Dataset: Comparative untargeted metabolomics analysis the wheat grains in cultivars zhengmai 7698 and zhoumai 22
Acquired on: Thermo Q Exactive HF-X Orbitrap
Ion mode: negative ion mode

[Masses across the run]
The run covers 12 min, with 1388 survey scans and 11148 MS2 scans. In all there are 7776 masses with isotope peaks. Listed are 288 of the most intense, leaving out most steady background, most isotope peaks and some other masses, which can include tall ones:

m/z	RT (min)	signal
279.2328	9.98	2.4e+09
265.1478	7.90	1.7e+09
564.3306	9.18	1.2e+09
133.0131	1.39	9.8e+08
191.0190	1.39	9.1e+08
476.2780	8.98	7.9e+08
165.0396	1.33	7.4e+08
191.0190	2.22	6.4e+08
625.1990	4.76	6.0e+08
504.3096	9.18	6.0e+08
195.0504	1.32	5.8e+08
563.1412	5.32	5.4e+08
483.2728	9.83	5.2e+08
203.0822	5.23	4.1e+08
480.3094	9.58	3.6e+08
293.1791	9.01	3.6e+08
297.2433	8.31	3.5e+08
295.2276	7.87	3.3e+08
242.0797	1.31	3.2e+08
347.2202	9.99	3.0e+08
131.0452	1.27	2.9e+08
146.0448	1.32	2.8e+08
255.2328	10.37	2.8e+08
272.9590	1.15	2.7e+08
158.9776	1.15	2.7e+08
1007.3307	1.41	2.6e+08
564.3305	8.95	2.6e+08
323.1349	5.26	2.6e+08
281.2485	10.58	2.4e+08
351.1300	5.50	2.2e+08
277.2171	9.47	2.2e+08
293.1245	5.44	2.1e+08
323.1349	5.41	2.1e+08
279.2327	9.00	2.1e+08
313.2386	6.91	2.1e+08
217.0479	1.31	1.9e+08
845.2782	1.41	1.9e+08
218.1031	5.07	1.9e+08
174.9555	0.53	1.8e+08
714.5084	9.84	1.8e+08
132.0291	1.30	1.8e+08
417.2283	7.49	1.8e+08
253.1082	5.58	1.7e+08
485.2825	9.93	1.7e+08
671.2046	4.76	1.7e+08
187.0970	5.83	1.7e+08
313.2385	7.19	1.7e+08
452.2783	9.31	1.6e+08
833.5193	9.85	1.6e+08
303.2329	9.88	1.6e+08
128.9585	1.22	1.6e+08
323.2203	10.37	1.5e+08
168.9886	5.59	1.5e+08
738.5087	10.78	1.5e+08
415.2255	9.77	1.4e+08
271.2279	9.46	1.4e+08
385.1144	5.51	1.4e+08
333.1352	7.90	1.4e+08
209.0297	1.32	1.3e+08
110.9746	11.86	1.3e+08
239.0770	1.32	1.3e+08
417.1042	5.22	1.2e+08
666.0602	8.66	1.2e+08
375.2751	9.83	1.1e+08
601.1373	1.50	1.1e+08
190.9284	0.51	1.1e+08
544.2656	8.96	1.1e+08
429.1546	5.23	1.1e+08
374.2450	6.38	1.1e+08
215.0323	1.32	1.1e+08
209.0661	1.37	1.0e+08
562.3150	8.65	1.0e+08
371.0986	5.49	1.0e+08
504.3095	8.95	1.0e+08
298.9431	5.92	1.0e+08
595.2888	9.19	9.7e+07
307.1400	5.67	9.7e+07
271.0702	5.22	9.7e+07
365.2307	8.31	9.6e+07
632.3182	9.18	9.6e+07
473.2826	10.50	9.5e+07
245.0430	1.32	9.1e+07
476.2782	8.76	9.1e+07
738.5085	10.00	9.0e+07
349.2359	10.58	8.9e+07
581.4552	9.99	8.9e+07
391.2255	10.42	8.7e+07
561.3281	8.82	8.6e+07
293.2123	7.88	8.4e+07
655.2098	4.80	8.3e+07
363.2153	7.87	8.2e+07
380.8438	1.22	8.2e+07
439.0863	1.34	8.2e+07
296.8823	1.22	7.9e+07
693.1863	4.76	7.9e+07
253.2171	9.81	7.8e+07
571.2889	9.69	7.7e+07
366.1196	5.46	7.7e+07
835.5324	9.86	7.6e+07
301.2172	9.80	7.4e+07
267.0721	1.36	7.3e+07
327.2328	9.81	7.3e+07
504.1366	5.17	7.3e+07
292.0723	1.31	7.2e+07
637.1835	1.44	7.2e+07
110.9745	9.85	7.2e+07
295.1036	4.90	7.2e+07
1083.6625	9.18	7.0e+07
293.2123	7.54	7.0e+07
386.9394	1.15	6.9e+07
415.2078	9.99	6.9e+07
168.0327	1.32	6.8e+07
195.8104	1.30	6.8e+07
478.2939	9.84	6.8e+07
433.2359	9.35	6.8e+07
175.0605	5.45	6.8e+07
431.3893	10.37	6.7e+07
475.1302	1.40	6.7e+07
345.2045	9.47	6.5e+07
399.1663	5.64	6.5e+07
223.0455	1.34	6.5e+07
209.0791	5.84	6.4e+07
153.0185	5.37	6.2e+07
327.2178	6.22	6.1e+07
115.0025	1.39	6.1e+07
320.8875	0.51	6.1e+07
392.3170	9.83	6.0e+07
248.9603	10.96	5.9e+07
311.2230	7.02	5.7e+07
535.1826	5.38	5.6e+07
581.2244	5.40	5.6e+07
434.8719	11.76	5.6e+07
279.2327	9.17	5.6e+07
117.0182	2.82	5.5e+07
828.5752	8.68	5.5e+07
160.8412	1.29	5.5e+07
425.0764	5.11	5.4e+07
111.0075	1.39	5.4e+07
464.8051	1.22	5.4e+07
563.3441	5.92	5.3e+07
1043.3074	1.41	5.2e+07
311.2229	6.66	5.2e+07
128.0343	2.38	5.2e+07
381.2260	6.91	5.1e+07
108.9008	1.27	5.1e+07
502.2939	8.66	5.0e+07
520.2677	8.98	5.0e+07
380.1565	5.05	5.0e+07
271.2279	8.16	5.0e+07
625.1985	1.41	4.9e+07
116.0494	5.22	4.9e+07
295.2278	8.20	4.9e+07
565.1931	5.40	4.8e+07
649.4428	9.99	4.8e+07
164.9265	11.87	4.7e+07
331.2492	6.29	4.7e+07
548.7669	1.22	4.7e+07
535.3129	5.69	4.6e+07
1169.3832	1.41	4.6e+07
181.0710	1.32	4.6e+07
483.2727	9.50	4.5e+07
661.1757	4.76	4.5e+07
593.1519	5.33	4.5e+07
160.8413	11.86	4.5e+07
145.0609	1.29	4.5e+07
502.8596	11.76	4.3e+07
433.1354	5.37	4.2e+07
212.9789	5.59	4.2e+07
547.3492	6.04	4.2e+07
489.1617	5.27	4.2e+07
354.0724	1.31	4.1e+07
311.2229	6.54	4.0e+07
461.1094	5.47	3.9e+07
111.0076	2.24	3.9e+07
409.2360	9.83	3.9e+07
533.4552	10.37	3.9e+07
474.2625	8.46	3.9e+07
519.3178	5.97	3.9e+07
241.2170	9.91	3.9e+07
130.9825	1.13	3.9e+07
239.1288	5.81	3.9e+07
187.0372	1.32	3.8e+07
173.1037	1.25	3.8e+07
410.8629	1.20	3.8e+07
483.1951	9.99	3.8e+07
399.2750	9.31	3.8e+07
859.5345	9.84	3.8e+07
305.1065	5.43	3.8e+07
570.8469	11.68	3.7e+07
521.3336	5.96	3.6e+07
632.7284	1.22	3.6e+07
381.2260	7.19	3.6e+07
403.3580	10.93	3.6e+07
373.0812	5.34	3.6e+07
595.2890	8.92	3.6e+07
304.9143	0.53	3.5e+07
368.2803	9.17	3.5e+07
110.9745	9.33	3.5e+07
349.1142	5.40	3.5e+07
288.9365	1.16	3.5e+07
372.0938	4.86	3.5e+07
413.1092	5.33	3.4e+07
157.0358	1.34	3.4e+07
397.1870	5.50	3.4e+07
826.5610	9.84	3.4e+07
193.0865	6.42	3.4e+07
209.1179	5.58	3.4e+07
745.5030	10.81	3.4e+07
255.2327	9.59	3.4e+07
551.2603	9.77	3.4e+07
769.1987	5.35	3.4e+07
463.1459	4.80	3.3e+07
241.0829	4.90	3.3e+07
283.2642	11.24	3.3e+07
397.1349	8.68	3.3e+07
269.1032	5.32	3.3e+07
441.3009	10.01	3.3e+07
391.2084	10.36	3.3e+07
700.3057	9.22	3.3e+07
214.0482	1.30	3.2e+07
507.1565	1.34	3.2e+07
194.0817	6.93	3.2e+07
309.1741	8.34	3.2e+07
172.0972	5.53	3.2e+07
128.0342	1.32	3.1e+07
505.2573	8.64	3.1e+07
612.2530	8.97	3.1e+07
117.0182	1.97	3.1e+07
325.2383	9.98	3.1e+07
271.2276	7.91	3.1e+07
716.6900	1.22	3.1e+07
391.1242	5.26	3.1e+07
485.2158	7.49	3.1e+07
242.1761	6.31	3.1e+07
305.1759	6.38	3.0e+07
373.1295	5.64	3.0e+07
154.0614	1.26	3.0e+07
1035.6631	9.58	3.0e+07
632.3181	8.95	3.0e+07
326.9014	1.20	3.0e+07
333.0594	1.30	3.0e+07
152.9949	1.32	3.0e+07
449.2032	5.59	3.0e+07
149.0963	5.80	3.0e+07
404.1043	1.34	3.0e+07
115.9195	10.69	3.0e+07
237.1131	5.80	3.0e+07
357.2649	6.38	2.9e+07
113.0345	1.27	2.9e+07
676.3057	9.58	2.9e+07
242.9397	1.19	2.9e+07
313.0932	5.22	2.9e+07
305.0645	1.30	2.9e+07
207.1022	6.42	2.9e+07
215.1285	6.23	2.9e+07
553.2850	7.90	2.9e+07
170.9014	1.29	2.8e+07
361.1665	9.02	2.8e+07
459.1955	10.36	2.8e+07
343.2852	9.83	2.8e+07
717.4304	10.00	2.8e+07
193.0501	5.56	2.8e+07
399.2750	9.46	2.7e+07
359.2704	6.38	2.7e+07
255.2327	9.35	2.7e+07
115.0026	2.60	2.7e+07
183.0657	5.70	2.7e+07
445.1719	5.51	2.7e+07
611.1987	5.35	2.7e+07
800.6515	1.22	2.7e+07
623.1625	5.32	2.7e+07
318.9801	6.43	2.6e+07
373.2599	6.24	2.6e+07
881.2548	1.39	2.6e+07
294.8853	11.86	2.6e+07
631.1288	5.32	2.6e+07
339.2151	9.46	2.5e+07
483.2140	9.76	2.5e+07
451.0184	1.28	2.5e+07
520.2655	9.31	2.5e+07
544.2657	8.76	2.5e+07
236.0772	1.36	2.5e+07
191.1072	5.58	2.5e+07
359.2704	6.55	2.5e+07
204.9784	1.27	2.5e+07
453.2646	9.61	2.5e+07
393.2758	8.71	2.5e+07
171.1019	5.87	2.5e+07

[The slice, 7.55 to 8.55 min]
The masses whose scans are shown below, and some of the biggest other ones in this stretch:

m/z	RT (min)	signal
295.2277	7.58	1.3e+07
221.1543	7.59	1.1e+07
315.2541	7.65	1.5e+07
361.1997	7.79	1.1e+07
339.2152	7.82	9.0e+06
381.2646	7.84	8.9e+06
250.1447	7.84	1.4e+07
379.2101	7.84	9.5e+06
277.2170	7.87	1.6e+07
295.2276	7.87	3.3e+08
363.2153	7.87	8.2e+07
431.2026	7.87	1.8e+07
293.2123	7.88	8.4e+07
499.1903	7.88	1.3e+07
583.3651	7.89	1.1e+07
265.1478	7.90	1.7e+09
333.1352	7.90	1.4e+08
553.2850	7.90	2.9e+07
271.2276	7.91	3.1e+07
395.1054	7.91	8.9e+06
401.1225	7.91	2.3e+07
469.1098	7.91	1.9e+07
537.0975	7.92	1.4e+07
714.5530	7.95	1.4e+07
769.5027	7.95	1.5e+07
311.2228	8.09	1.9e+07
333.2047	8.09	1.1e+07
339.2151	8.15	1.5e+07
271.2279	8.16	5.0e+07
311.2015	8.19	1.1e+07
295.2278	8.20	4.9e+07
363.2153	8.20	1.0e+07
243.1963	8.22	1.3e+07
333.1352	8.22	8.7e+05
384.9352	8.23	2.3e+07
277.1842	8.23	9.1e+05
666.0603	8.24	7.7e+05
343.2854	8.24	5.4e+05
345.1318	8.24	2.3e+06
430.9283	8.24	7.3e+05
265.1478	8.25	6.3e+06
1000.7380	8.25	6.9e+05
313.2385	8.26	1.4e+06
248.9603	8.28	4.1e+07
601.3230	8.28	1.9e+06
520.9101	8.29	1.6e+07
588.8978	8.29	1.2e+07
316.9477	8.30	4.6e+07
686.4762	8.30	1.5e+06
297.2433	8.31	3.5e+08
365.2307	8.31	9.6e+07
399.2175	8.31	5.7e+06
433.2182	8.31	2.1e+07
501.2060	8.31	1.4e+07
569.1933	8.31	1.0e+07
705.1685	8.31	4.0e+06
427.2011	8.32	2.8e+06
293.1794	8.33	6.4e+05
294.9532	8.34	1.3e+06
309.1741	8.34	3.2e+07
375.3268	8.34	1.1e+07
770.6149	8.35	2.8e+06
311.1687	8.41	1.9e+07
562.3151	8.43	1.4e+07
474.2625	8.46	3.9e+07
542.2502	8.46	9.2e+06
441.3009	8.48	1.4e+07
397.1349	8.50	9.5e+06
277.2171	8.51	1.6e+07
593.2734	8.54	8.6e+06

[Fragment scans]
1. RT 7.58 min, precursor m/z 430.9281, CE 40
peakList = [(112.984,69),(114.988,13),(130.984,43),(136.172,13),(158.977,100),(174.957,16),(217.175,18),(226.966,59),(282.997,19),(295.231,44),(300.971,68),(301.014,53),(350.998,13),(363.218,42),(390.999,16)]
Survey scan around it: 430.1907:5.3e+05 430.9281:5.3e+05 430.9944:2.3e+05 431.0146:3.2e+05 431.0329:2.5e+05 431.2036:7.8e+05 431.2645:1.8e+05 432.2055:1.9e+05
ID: Reads as inorganic or metal-containing ion. A better scan would help confirm this. (p = 0.78) The spectrum may be mixed.

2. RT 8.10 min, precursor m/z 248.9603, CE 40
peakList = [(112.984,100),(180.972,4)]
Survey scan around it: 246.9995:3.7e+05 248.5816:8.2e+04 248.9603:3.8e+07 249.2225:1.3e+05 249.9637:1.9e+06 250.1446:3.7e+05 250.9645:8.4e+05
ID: Probably not a sample metabolite as such: salt cluster ion, C4O4F6Na-. (p = 0.97)

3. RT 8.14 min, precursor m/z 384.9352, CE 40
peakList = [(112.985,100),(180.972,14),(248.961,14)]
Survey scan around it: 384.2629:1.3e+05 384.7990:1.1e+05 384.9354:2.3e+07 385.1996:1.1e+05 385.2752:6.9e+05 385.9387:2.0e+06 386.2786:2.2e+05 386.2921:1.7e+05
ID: Probably not a sample metabolite as such: salt cluster ion, C6O6F9Na2-. (p = 0.96)

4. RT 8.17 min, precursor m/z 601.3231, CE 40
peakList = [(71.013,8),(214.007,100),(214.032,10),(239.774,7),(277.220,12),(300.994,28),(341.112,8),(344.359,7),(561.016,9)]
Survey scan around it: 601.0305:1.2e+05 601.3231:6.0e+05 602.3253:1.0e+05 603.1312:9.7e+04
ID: Tentative composition C30H49O12-. A better scan would help confirm this. Some main peaks are unassigned, so the spectrum may be mixed.

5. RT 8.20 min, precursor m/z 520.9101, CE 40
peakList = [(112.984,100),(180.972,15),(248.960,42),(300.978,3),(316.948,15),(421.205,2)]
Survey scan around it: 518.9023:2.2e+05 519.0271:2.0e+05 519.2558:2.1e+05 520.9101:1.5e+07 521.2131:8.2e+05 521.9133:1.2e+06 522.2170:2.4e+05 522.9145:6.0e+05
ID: Reads as inorganic or metal-containing ion. (p = 0.80)

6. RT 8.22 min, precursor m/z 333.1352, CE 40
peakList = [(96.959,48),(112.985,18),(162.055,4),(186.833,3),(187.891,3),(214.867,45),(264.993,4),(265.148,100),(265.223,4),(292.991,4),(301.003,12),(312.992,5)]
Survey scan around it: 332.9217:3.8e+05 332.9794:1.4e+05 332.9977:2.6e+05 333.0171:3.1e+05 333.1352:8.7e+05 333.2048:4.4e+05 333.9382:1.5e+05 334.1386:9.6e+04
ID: Tentative composition C13H26NaO6S-. Another ion of the same compound would help confirm this. The spectrum may be mixed.

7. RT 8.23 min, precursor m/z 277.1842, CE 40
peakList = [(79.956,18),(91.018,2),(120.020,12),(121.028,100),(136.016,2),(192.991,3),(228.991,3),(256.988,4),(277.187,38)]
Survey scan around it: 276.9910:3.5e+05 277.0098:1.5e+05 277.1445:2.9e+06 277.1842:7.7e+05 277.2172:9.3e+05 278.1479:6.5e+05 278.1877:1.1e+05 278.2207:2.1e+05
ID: Candidate ion formulas, none certain: C14H29O3S- 0.50. If right, neutral C14H30O3S, [M-H]-. The spectrum may be mixed.

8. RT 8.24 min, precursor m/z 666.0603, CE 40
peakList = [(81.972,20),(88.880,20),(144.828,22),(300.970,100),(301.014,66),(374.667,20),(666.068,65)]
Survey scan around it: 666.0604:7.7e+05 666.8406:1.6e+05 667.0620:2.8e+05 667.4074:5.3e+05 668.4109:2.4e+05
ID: Reads as inorganic or metal-containing ion. (p = 0.65)

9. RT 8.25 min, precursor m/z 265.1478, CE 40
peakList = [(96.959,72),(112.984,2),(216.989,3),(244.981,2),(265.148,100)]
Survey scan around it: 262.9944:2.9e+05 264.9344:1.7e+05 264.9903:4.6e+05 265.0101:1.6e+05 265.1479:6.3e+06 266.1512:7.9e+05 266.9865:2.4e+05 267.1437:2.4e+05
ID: [M-H]- of C12H26O4S; probably Dodecyl sulfate, CCCCCCCCCCCCOS(=O)(=O)O or a near isomer. (p = 0.89). Class: Organic sulfuric acids and derivatives.
Fragment ions:
96.959: HO4S-
265.148: C12H25O4S- precursor

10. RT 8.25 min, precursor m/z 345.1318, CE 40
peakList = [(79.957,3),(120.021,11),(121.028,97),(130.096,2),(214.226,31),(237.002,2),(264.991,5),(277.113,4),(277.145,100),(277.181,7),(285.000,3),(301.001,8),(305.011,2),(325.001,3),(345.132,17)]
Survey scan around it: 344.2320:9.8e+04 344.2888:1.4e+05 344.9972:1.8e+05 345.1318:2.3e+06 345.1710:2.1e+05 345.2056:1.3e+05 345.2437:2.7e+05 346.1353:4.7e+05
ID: Tentative composition C17H22NaO6-. Another ion of the same compound would help confirm this.

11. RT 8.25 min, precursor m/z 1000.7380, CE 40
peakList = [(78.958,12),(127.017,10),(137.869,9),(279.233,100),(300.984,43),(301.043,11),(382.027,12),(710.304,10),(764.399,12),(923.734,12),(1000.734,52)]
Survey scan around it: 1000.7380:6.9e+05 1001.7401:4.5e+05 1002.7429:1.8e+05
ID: Tentative composition C59H103NO9P-.

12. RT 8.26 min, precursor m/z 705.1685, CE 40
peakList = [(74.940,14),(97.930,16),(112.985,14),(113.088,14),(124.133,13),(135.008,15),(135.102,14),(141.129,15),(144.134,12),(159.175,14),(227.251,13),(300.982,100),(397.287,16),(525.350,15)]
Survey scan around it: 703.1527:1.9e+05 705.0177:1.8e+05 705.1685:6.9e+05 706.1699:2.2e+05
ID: Candidate ion formulas, none certain: C32H33O18- 0.41.

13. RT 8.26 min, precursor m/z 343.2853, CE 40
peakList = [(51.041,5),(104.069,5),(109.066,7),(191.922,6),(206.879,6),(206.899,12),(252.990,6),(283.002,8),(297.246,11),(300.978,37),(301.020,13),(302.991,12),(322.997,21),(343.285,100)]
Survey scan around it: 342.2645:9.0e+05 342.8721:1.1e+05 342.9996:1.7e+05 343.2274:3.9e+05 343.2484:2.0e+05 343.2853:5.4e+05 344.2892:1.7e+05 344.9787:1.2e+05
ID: Tentative composition C20H39O4-. A better scan would help confirm this. The spectrum may be mixed.

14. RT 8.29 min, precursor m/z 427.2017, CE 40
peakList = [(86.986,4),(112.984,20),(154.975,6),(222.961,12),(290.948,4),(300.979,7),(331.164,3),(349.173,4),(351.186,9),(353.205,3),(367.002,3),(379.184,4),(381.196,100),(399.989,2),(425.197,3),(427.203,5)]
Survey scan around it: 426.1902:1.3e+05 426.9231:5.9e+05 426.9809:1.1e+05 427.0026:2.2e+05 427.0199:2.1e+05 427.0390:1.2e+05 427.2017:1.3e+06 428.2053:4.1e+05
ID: Candidate ion formulas, none certain: C27H27N2O3- 0.34.

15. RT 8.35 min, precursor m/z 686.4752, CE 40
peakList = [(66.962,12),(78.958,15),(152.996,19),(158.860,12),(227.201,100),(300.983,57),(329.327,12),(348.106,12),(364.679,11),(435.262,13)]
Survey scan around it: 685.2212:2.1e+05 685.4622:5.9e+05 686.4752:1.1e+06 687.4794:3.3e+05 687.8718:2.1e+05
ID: Tentative composition C37H69NO8P-. A better scan would help confirm this.

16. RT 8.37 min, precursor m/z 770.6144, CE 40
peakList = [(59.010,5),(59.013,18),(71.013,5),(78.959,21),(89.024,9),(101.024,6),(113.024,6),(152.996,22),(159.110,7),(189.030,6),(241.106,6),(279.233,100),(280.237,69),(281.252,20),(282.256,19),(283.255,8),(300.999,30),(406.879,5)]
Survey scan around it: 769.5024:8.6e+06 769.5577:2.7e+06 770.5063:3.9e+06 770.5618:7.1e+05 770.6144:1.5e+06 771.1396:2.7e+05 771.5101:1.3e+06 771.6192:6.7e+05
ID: Tentative composition C44H84NO9-. The spectrum may be mixed.

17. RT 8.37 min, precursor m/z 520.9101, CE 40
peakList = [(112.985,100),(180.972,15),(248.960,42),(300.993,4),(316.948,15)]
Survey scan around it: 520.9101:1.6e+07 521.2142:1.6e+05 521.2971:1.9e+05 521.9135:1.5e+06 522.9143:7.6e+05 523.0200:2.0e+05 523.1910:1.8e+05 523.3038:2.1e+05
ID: Reads as inorganic or metal-containing ion. (p = 0.80)

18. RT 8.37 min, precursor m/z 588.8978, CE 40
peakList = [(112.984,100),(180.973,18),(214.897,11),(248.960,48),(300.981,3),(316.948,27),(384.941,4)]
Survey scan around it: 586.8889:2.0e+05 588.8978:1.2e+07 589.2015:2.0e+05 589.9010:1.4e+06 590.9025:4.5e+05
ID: Reads as inorganic or metal-containing ion. (p = 0.80)

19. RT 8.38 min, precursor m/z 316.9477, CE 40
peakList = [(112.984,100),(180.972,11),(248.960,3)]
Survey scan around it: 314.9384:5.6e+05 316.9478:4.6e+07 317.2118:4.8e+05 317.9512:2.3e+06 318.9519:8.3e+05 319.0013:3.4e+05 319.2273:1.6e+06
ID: Probably not a sample metabolite as such: salt cluster ion, C5HO6F6Na2-. (p = 0.95)

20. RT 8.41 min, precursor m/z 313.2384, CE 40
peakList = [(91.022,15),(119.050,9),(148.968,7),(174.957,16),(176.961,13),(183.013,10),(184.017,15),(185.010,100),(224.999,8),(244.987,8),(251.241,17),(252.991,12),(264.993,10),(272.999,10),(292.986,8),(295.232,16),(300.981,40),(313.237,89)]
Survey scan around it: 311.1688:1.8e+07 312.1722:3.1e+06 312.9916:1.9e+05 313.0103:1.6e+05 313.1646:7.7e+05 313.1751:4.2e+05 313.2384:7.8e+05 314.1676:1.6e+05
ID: Tentative composition C18H33O4-. A better scan would help confirm this. The spectrum may be mixed.

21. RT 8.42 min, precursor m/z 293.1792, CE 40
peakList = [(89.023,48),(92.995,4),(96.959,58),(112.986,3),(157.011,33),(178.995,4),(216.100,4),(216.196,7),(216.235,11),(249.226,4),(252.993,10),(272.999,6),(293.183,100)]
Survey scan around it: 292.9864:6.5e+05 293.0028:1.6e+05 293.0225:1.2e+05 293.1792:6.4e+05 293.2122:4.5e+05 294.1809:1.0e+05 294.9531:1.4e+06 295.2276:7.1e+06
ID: Candidate ion formulas, none certain: C14H29O4S- 0.59. If right, neutral C14H30O4S, [M-H]-. If C14H29O4S-: peaks explained: 96.959 HO4S-, 89.023 C3H5O3-. The spectrum may be mixed.

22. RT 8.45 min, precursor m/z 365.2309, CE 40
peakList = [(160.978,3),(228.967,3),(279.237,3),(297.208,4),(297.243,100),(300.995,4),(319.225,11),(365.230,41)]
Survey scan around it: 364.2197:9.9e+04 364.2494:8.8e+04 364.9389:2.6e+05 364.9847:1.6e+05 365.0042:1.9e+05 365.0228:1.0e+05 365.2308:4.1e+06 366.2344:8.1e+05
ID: Tentative composition C19H34NaO5-. Another ion of the same compound would help confirm this.

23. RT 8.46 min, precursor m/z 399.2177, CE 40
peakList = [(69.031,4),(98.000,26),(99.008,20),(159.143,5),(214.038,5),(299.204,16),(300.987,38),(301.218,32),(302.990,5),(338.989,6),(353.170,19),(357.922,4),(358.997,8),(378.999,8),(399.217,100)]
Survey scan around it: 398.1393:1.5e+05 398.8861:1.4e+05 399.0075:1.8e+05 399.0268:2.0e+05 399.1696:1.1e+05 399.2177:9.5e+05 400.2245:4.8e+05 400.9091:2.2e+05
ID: The ion is C24H31O5-.

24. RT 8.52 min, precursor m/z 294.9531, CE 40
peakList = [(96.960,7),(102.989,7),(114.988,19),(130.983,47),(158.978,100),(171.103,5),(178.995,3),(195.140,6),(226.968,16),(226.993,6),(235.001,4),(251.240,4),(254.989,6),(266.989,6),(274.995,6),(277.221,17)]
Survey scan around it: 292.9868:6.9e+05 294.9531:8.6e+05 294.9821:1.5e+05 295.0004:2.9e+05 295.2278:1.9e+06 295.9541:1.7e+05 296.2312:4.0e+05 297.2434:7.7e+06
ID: Reads as inorganic or metal-containing ion. A better scan would help confirm this. (p = 0.78) The spectrum may be mixed.

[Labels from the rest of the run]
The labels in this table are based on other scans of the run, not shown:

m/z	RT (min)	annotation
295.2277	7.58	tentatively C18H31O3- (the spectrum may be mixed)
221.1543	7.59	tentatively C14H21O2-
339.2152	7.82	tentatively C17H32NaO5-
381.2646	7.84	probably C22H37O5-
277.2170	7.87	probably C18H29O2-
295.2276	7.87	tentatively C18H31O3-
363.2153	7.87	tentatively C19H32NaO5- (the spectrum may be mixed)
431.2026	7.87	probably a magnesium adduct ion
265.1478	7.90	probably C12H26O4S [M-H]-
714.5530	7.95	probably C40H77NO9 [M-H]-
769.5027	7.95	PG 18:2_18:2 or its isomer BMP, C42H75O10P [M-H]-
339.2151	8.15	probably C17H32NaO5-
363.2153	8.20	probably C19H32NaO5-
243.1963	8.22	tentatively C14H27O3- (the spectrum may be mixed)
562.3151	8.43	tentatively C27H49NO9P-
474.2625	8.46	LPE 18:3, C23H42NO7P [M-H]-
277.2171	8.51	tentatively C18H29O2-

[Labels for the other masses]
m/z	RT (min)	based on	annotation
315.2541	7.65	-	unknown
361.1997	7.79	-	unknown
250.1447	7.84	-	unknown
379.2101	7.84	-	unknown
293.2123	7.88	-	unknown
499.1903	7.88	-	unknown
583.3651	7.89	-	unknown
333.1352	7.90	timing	probably [M-H+HCOONa]- of the molecule that gives 265.1478 (C12H26O4S)
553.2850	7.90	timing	probably [2M+Na-2H]- of the molecule that gives 265.1478 (C12H26O4S)
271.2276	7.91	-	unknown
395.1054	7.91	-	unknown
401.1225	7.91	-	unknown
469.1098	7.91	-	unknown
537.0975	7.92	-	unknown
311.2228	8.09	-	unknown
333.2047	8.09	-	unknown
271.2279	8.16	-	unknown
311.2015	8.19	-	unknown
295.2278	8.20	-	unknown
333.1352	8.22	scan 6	tentatively C13H26NaO6S- (the spectrum may be mixed)
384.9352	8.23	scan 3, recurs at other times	probably a salt cluster ion (perhaps background, or a peak's tail)
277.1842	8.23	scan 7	unknown
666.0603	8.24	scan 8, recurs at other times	probably an inorganic or metal-containing ion (perhaps background, or a peak's tail)
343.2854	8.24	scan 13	tentatively C20H39O4- (the spectrum may be mixed)
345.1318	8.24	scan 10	tentatively C17H22NaO6-
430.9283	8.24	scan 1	probably an inorganic or metal-containing ion
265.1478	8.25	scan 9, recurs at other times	likely Dodecyl sulfate or an isomer, C12H26O4S [M-H]-, usually a lab contaminant (perhaps background, or a peak's tail)
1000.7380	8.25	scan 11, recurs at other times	tentatively C59H103NO9P- (perhaps background, or a peak's tail)
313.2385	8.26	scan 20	tentatively C18H33O4- (the spectrum may be mixed)
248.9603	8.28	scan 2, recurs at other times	probably a salt cluster ion (perhaps background, or a peak's tail)
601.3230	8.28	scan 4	tentatively C30H49O12- (the spectrum may be mixed)
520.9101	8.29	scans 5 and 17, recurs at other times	probably an inorganic or metal-containing ion (perhaps background, or a peak's tail)
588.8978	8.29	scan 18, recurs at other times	probably an inorganic or metal-containing ion (perhaps background, or a peak's tail)
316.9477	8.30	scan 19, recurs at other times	probably a salt cluster ion (perhaps background, or a peak's tail)
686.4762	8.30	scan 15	tentatively C37H69NO8P-
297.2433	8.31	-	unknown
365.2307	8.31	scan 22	tentatively C19H34NaO5-
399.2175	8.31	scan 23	probably C24H31O5-
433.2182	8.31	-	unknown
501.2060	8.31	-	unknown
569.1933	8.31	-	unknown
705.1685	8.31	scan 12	unknown
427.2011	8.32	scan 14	unknown
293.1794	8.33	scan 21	unknown
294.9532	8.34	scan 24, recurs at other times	probably an inorganic or metal-containing ion (perhaps background, or a peak's tail)
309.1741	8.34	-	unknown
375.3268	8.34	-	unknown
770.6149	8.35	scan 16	tentatively C44H84NO9- (the spectrum may be mixed)
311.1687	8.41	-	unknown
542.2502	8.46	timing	probably [M-H+HCOONa]- of the molecule that gives 474.2625 (LPE 18:3)
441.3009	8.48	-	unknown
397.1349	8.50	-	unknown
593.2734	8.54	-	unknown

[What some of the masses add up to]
- At 7.90 min, 3 masses probably come from one molecule, C12H26O4S: 265.1478 [M-H]-, 333.1352 [M-H+HCOONa]- and 553.2850 [2M+Na-2H]-.
- At 8.46 min, 2 masses probably come from one molecule, LPE 18:3 (C23H42NO7P): 474.2625 [M-H]- and 542.2502 [M-H+HCOONa]-.